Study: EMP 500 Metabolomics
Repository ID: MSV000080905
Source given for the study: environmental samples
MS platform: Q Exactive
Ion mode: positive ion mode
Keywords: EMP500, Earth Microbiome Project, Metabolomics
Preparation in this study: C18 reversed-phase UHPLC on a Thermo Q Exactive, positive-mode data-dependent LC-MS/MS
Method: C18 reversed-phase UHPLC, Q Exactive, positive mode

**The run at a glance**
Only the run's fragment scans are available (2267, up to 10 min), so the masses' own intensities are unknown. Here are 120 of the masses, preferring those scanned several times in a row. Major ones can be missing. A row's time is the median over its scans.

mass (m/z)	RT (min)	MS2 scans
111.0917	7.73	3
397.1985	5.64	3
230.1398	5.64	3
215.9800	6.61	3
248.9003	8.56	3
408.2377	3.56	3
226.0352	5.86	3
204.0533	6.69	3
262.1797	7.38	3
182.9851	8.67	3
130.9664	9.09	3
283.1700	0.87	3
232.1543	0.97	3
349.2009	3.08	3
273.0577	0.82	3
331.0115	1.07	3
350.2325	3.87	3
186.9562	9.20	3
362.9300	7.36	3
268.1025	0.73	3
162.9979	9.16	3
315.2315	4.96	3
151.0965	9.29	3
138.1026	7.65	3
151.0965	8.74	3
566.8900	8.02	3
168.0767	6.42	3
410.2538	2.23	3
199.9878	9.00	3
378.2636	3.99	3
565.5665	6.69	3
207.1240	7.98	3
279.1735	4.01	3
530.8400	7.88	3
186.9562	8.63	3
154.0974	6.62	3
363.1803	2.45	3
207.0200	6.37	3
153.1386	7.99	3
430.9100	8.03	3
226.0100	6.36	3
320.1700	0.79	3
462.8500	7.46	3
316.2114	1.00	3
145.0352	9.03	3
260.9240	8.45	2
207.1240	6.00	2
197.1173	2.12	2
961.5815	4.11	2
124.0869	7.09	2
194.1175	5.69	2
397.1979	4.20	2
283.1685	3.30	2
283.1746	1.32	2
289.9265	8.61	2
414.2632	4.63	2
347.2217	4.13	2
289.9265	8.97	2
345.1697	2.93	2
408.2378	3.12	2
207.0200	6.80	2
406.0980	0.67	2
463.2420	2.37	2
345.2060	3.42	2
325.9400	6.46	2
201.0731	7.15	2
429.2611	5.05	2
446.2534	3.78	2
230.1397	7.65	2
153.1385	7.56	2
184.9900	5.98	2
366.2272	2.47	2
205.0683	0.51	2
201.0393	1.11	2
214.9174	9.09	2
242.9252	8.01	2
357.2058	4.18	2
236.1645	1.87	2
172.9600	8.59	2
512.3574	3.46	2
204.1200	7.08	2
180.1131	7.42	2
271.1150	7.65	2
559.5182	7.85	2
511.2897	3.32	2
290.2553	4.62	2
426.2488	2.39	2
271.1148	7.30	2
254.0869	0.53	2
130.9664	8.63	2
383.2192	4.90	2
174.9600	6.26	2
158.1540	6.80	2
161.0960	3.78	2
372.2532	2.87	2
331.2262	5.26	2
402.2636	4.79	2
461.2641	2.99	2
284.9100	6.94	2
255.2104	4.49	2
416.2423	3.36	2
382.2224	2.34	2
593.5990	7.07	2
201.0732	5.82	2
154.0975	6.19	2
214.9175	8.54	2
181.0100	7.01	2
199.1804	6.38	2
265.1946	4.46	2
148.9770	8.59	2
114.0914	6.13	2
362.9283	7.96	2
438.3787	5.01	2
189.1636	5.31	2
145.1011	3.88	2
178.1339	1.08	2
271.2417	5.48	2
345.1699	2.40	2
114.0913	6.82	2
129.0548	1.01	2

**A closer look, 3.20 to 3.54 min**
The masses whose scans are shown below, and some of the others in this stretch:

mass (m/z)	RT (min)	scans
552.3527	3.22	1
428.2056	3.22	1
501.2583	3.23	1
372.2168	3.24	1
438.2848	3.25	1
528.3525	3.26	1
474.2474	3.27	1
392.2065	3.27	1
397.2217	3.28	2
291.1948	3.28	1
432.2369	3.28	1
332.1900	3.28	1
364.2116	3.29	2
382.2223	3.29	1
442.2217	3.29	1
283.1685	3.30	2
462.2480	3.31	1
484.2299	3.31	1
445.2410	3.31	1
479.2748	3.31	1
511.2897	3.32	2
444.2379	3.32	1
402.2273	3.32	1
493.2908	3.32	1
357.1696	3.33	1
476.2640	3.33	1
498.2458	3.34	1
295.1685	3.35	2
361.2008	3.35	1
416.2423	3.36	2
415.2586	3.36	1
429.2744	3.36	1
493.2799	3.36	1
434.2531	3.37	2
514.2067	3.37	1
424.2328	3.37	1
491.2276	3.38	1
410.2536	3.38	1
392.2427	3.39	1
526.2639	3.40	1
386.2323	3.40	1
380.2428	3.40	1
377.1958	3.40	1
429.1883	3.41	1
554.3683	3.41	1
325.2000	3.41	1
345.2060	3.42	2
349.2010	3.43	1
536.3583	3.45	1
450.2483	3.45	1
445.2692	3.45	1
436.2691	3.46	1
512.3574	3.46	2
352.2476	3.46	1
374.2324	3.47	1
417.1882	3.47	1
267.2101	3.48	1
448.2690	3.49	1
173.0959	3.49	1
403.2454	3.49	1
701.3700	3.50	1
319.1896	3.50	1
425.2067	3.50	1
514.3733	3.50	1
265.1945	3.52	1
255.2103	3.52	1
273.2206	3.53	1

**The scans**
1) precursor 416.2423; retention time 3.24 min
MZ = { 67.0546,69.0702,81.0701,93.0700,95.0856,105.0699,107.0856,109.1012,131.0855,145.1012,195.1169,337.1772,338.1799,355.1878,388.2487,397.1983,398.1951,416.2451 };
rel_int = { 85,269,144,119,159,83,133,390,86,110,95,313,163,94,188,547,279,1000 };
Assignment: Mass differences fit CO to 388.2487. Composition C24H34NO5+; not identified further. This ion alone may not settle the call. Estimated probability 0.94.

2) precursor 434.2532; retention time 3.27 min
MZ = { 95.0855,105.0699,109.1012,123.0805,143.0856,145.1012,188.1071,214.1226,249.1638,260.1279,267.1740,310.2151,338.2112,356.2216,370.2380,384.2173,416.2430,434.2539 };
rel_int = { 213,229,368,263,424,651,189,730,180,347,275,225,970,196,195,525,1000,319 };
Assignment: Ion C24H36NO6+, likely [M+H]+ of C24H35NO6; structure open. Estimated probability 0.84.

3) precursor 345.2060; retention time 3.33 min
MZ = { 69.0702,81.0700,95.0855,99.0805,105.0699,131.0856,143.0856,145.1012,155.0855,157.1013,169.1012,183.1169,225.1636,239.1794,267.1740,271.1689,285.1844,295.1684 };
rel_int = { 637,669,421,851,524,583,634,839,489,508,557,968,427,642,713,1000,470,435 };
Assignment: Composition C21H29O4+; not identified further. Estimated probability 1.00.

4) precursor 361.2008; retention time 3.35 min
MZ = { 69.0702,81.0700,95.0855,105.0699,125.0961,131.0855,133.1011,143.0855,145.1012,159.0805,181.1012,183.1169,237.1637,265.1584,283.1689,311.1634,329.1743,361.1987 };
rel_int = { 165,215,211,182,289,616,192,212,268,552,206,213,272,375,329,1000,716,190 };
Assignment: Composition C21H29O5+; not identified further. Estimated probability 1.00.

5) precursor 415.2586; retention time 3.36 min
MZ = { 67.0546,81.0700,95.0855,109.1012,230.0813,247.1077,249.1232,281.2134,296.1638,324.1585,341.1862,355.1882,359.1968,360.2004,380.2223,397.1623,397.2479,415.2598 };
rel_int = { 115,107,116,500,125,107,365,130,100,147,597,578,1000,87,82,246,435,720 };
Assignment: Mass differences fit H2O to 397.2479, C4H8 to 359.1968. Ion C24H35N2O4+, likely [M+H]+ of C24H34N2O4; structure open. Estimated probability 0.86.

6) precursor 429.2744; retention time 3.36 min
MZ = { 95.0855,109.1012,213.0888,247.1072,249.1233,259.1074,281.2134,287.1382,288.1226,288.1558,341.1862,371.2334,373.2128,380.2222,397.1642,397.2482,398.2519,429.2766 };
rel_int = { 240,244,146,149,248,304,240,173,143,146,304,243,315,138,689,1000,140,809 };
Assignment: Mass differences fit CH4O to 397.2482, C4H8 to 373.2128. Ion C25H37N2O4+, likely [M+H]+ of C25H36N2O4; structure open. Estimated probability 0.76.

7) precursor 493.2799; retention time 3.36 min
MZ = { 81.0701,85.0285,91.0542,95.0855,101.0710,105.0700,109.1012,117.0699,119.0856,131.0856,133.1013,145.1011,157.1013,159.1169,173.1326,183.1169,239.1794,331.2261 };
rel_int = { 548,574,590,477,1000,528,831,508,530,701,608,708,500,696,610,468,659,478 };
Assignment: Mass differences fit C6H10O5 to 331.2261. Composition C27H41O8+; not identified further. Estimated probability 0.98.

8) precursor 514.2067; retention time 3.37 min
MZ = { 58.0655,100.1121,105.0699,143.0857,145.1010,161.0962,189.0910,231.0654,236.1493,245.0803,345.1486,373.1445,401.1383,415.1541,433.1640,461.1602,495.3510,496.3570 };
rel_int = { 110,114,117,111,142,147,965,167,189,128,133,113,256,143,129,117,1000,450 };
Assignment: Ion C27H32NO9+, likely [M+NH4]+ of C27H28O9; structure open. Estimated probability 0.96.

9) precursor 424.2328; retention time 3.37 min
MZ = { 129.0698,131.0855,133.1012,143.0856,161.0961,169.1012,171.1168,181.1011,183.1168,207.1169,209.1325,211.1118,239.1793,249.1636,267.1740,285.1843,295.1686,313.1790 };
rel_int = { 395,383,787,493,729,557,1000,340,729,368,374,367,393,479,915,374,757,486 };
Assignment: Ion C22H34NO7+, likely [M+NH4]+ of C22H30O7; structure open. Estimated probability 0.85.

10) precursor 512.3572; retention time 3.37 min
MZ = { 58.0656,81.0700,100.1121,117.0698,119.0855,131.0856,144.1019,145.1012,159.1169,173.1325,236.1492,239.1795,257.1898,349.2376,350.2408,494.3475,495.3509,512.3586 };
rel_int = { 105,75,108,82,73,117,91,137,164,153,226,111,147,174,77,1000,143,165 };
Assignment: Mass differences fit H2O to 494.3475. Low-mass fragments fit 173.1325 C13H17+, 159.1169 C12H15+, 145.1012 C11H13+, 131.0856 C10H11+, 100.1121 C6H14N+. Tentative formulas, best first: C28H50NO7+, score 0.82; C26H51NNaO7+, score 0.15. The first would be C28H49NO7 as [M+H]+. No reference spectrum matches.

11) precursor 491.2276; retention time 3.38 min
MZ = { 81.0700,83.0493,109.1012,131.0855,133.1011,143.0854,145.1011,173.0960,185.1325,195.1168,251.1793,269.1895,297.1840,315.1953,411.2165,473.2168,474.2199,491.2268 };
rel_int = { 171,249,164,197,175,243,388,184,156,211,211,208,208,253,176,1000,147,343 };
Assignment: Mass differences fit H2O to 473.2168, C6H8O6 to 315.1953. Tentative composition C26H35O9+. Estimated probability 0.88.

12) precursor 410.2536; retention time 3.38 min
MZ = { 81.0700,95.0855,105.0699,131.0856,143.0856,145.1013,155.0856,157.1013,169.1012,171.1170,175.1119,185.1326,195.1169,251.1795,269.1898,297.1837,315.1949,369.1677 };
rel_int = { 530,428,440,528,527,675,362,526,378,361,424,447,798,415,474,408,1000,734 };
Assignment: Ion C22H36NO6+, likely [M+NH4]+ of C22H32O6; structure open. Estimated probability 0.99.

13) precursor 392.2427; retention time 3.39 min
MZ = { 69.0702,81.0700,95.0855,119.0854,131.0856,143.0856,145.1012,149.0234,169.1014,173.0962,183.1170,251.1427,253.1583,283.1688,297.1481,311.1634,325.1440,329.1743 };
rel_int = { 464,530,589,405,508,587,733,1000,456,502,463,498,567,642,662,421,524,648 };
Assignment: Tentative composition C22H34NO5+. Estimated probability 0.83.

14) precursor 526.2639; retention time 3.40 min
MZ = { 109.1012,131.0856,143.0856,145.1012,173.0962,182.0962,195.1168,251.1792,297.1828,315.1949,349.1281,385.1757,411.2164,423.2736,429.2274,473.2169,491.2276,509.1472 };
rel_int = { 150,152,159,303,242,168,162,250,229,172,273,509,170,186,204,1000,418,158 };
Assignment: Mass differences fit H2O + NH3 to 491.2276. Tentative composition C26H40NO10+. Estimated probability 0.63.

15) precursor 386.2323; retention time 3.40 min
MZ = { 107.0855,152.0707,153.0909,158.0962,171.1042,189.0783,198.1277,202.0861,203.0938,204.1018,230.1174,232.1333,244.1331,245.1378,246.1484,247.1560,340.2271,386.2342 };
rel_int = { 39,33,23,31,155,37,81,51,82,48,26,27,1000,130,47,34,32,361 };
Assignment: Composition C23H32NO4+; not identified further. Estimated probability 0.98.

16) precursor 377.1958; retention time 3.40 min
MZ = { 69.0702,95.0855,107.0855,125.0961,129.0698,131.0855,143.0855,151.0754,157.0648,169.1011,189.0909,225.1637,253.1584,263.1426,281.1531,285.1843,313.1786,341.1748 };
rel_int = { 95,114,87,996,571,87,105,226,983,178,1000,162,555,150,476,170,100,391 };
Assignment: Mass differences fit 2 H2O to 341.1748. Ion C21H29O6+, likely [M+H]+ of C21H28O6; structure open. Estimated probability 0.79.

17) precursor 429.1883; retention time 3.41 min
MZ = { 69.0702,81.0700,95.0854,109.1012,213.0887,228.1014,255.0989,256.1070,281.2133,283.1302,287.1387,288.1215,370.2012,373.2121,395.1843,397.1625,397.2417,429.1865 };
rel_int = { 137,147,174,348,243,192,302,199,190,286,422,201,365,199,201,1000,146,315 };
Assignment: Comes out with scan 9, and the two masses fit one molecule, C22H30O7, as [M+NH4]+ there and [M+Na]+ here. That would make the ion C22H30NaO7+.

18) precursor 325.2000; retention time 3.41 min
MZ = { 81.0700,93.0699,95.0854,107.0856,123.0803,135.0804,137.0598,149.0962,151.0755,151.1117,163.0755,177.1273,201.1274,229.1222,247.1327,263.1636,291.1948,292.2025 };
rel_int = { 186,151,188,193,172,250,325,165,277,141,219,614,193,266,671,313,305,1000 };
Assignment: Composition C18H29O5+; not identified further. This scan alone may not settle the call. Estimated probability 0.95.

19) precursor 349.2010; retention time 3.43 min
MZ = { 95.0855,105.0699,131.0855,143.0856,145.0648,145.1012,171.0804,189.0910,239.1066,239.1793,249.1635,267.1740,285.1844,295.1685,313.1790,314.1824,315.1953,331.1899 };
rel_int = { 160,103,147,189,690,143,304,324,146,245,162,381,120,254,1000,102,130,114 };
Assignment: Composition C20H29O5+; not identified further. Estimated probability 1.00.

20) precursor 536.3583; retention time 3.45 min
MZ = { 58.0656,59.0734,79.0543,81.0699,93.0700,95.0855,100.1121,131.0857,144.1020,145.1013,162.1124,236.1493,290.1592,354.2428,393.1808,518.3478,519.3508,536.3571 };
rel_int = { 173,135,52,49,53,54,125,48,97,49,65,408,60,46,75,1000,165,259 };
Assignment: Mass differences fit H2O to 518.3478. Ion C30H50NO7+, likely [M+H]+ of C30H49NO7; structure open. Estimated probability 0.76.

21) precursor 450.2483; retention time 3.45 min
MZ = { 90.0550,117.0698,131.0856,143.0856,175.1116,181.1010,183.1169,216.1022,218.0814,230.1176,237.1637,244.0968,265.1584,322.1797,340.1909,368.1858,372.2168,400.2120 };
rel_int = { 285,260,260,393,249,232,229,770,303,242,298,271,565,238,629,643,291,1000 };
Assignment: Ion C24H36NO7+, likely [M+H]+ of C24H35NO7; structure open. Estimated probability 0.90.

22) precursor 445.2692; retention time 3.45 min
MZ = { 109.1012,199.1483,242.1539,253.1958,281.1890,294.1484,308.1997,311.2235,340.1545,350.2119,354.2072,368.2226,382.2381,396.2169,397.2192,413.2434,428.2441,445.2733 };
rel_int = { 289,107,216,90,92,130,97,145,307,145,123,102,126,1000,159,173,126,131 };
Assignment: Tentative composition C25H37N2O5+. Estimated probability 0.63.

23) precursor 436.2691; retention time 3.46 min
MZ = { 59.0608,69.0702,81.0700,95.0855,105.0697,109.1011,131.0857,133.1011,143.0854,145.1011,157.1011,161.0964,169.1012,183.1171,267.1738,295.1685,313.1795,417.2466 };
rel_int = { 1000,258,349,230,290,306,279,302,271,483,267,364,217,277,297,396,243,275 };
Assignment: Ion C24H38NO6+, likely [M+NH4]+ of C24H34O6; structure open. Estimated probability 0.97.

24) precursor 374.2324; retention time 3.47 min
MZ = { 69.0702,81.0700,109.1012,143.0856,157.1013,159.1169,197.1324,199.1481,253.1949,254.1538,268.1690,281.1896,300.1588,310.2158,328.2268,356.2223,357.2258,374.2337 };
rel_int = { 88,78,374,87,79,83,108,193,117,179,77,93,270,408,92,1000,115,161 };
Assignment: Composition C22H32NO4+; not identified further. Estimated probability 1.00.

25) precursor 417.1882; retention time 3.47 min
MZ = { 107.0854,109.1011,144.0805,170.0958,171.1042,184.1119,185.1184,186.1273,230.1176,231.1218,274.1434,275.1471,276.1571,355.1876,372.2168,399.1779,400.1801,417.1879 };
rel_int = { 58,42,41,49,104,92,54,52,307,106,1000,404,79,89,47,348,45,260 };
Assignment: Mass differences fit H2O to 399.1779. Tentative composition C21H30NaO7+. This scan alone may not settle the call.

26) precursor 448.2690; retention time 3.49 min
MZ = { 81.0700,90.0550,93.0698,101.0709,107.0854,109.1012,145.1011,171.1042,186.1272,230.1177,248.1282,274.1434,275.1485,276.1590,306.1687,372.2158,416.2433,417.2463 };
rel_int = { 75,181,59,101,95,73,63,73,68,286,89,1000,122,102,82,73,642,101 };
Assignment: Mass differences fit CH4O to 416.2433. Tentative composition C25H38NO6+. Estimated probability 0.85.

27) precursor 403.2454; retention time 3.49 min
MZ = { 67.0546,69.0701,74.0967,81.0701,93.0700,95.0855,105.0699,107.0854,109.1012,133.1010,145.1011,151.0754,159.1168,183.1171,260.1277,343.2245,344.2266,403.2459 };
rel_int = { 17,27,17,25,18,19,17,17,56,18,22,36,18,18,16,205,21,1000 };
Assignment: Ion C22H36NaO5+, likely [M+Na]+ of C22H36O5; structure open. Estimated probability 0.98.

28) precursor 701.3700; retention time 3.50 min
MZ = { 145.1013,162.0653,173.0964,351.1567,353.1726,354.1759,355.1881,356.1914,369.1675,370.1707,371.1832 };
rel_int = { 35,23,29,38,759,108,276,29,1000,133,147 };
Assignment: Tentative formulas, best first: C30H57N2O16+, score 0.28. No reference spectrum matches.

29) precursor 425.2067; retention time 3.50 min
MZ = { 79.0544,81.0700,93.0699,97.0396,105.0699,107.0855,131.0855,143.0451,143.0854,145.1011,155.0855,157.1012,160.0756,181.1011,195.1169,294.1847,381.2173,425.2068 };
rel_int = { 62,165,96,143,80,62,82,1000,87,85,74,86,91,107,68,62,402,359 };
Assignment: Mass differences fit CO2 to 381.2173. Low-mass fragments fit 143.0854 C11H11+, 143.0451 C5H7N2O3+, 97.0396 C4H5N2O+, 93.0699 C7H9+, 81.0700 C6H9+. Tentative formulas, best first: C24H29N2O5+, score 0.73. The first would be C24H28N2O5 as [M+H]+. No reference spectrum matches.

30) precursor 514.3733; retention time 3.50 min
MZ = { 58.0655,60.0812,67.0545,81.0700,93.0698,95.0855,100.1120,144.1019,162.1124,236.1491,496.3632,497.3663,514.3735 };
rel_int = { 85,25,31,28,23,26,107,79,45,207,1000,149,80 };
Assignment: Ion C28H52NO7+, likely [M+H]+ of C28H51NO7; structure open. Estimated probability 0.85.

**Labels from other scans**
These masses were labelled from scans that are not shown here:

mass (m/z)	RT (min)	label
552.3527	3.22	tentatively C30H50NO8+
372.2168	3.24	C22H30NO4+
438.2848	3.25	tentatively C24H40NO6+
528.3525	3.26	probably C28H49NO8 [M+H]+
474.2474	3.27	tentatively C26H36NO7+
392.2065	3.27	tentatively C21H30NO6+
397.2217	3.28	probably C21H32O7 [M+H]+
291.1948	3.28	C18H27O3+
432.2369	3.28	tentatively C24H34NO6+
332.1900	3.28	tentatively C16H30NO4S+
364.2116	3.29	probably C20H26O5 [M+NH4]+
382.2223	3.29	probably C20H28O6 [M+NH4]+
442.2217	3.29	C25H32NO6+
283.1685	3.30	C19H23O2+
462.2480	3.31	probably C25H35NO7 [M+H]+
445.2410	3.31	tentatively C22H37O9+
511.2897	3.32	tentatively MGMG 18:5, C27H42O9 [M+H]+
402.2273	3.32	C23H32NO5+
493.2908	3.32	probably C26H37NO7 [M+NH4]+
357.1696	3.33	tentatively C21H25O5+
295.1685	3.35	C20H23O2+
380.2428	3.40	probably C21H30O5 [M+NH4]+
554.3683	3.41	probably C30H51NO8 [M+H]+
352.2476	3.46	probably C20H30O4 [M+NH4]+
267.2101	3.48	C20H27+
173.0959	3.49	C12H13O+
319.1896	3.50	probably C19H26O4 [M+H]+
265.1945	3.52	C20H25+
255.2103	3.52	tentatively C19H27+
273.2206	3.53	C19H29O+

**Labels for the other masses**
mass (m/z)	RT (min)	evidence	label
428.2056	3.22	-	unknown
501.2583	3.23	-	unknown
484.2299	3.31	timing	probably [M+Na]+ of the molecule that gives 462.2480 (C25H35NO7)
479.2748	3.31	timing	probably [M+NH4]+ of the molecule that gives 462.2480 (C25H35NO7)
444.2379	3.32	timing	probably [M+H-H2O]+ of the molecule that gives 462.2480 (C25H35NO7)
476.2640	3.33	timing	probably [M+H]+ of the molecule that gives 493.2908 (C26H37NO7)
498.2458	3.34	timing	probably [M+Na]+ of the molecule that gives 493.2908 (C26H37NO7)
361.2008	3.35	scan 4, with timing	probably [M+H-2H2O]+ of the molecule that gives 397.2217 (C21H32O7)
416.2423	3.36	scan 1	probably C24H34NO5+
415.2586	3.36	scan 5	probably C24H34N2O4 [M+H]+
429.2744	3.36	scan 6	probably C25H36N2O4 [M+H]+
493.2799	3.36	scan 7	C27H41O8+
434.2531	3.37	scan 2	probably C24H35NO6 [M+H]+
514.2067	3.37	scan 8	probably C27H28O9 [M+NH4]+
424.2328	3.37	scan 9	probably C22H30O7 [M+NH4]+
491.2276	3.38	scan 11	tentatively C26H35O9+
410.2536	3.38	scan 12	probably C22H32O6 [M+NH4]+
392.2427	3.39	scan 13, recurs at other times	tentatively C22H34NO5+ (perhaps background, or a peak's tail)
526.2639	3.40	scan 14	tentatively C26H40NO10+
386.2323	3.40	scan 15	C23H32NO4+
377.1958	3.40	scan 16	probably C21H28O6 [M+H]+
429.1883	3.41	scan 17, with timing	probably [M+Na]+ of the molecule that gives 424.2328 (C22H30O7)
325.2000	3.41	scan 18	probably C18H29O5+
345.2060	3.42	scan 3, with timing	probably [M+H-H2O]+ of the molecule that gives 380.2428 (C21H30O5)
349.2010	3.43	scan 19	C20H29O5+
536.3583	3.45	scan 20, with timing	probably C30H49NO7 [M+H]+, though it may just be [M+Na]+ of the molecule that gives 514.3733 (C28H51NO7)
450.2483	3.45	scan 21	probably C24H35NO7 [M+H]+
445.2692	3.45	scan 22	tentatively C25H37N2O5+
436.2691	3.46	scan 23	probably C24H34O6 [M+NH4]+
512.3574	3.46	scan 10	unknown
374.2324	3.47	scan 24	C22H32NO4+
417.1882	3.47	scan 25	tentatively C21H30NaO7+
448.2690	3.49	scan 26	tentatively C25H38NO6+
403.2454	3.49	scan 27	probably C22H36O5 [M+Na]+
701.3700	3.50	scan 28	unknown
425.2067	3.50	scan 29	unknown
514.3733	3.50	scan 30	probably C28H51NO7 [M+H]+

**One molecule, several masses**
- At 3.28 min, 2 masses probably come from one molecule, C21H32O7: 397.2217 [M+H]+ and 361.2008 [M+H-2H2O]+.
- At 3.31 min, 4 masses probably come from one molecule, C25H35NO7: 462.2480 [M+H]+, 484.2299 [M+Na]+, 479.2748 [M+NH4]+ and 444.2379 [M+H-H2O]+.
- At 3.32 min, 3 masses probably come from one molecule, C26H37NO7: 493.2908 [M+NH4]+, 476.2640 [M+H]+ and 498.2458 [M+Na]+.
- At 3.37 min, 2 masses probably come from one molecule, C22H30O7: 424.2328 [M+NH4]+ and 429.1883 [M+Na]+.
- At 3.40 min, 2 masses probably come from one molecule, C21H30O5: 380.2428 [M+NH4]+ and 345.2060 [M+H-H2O]+.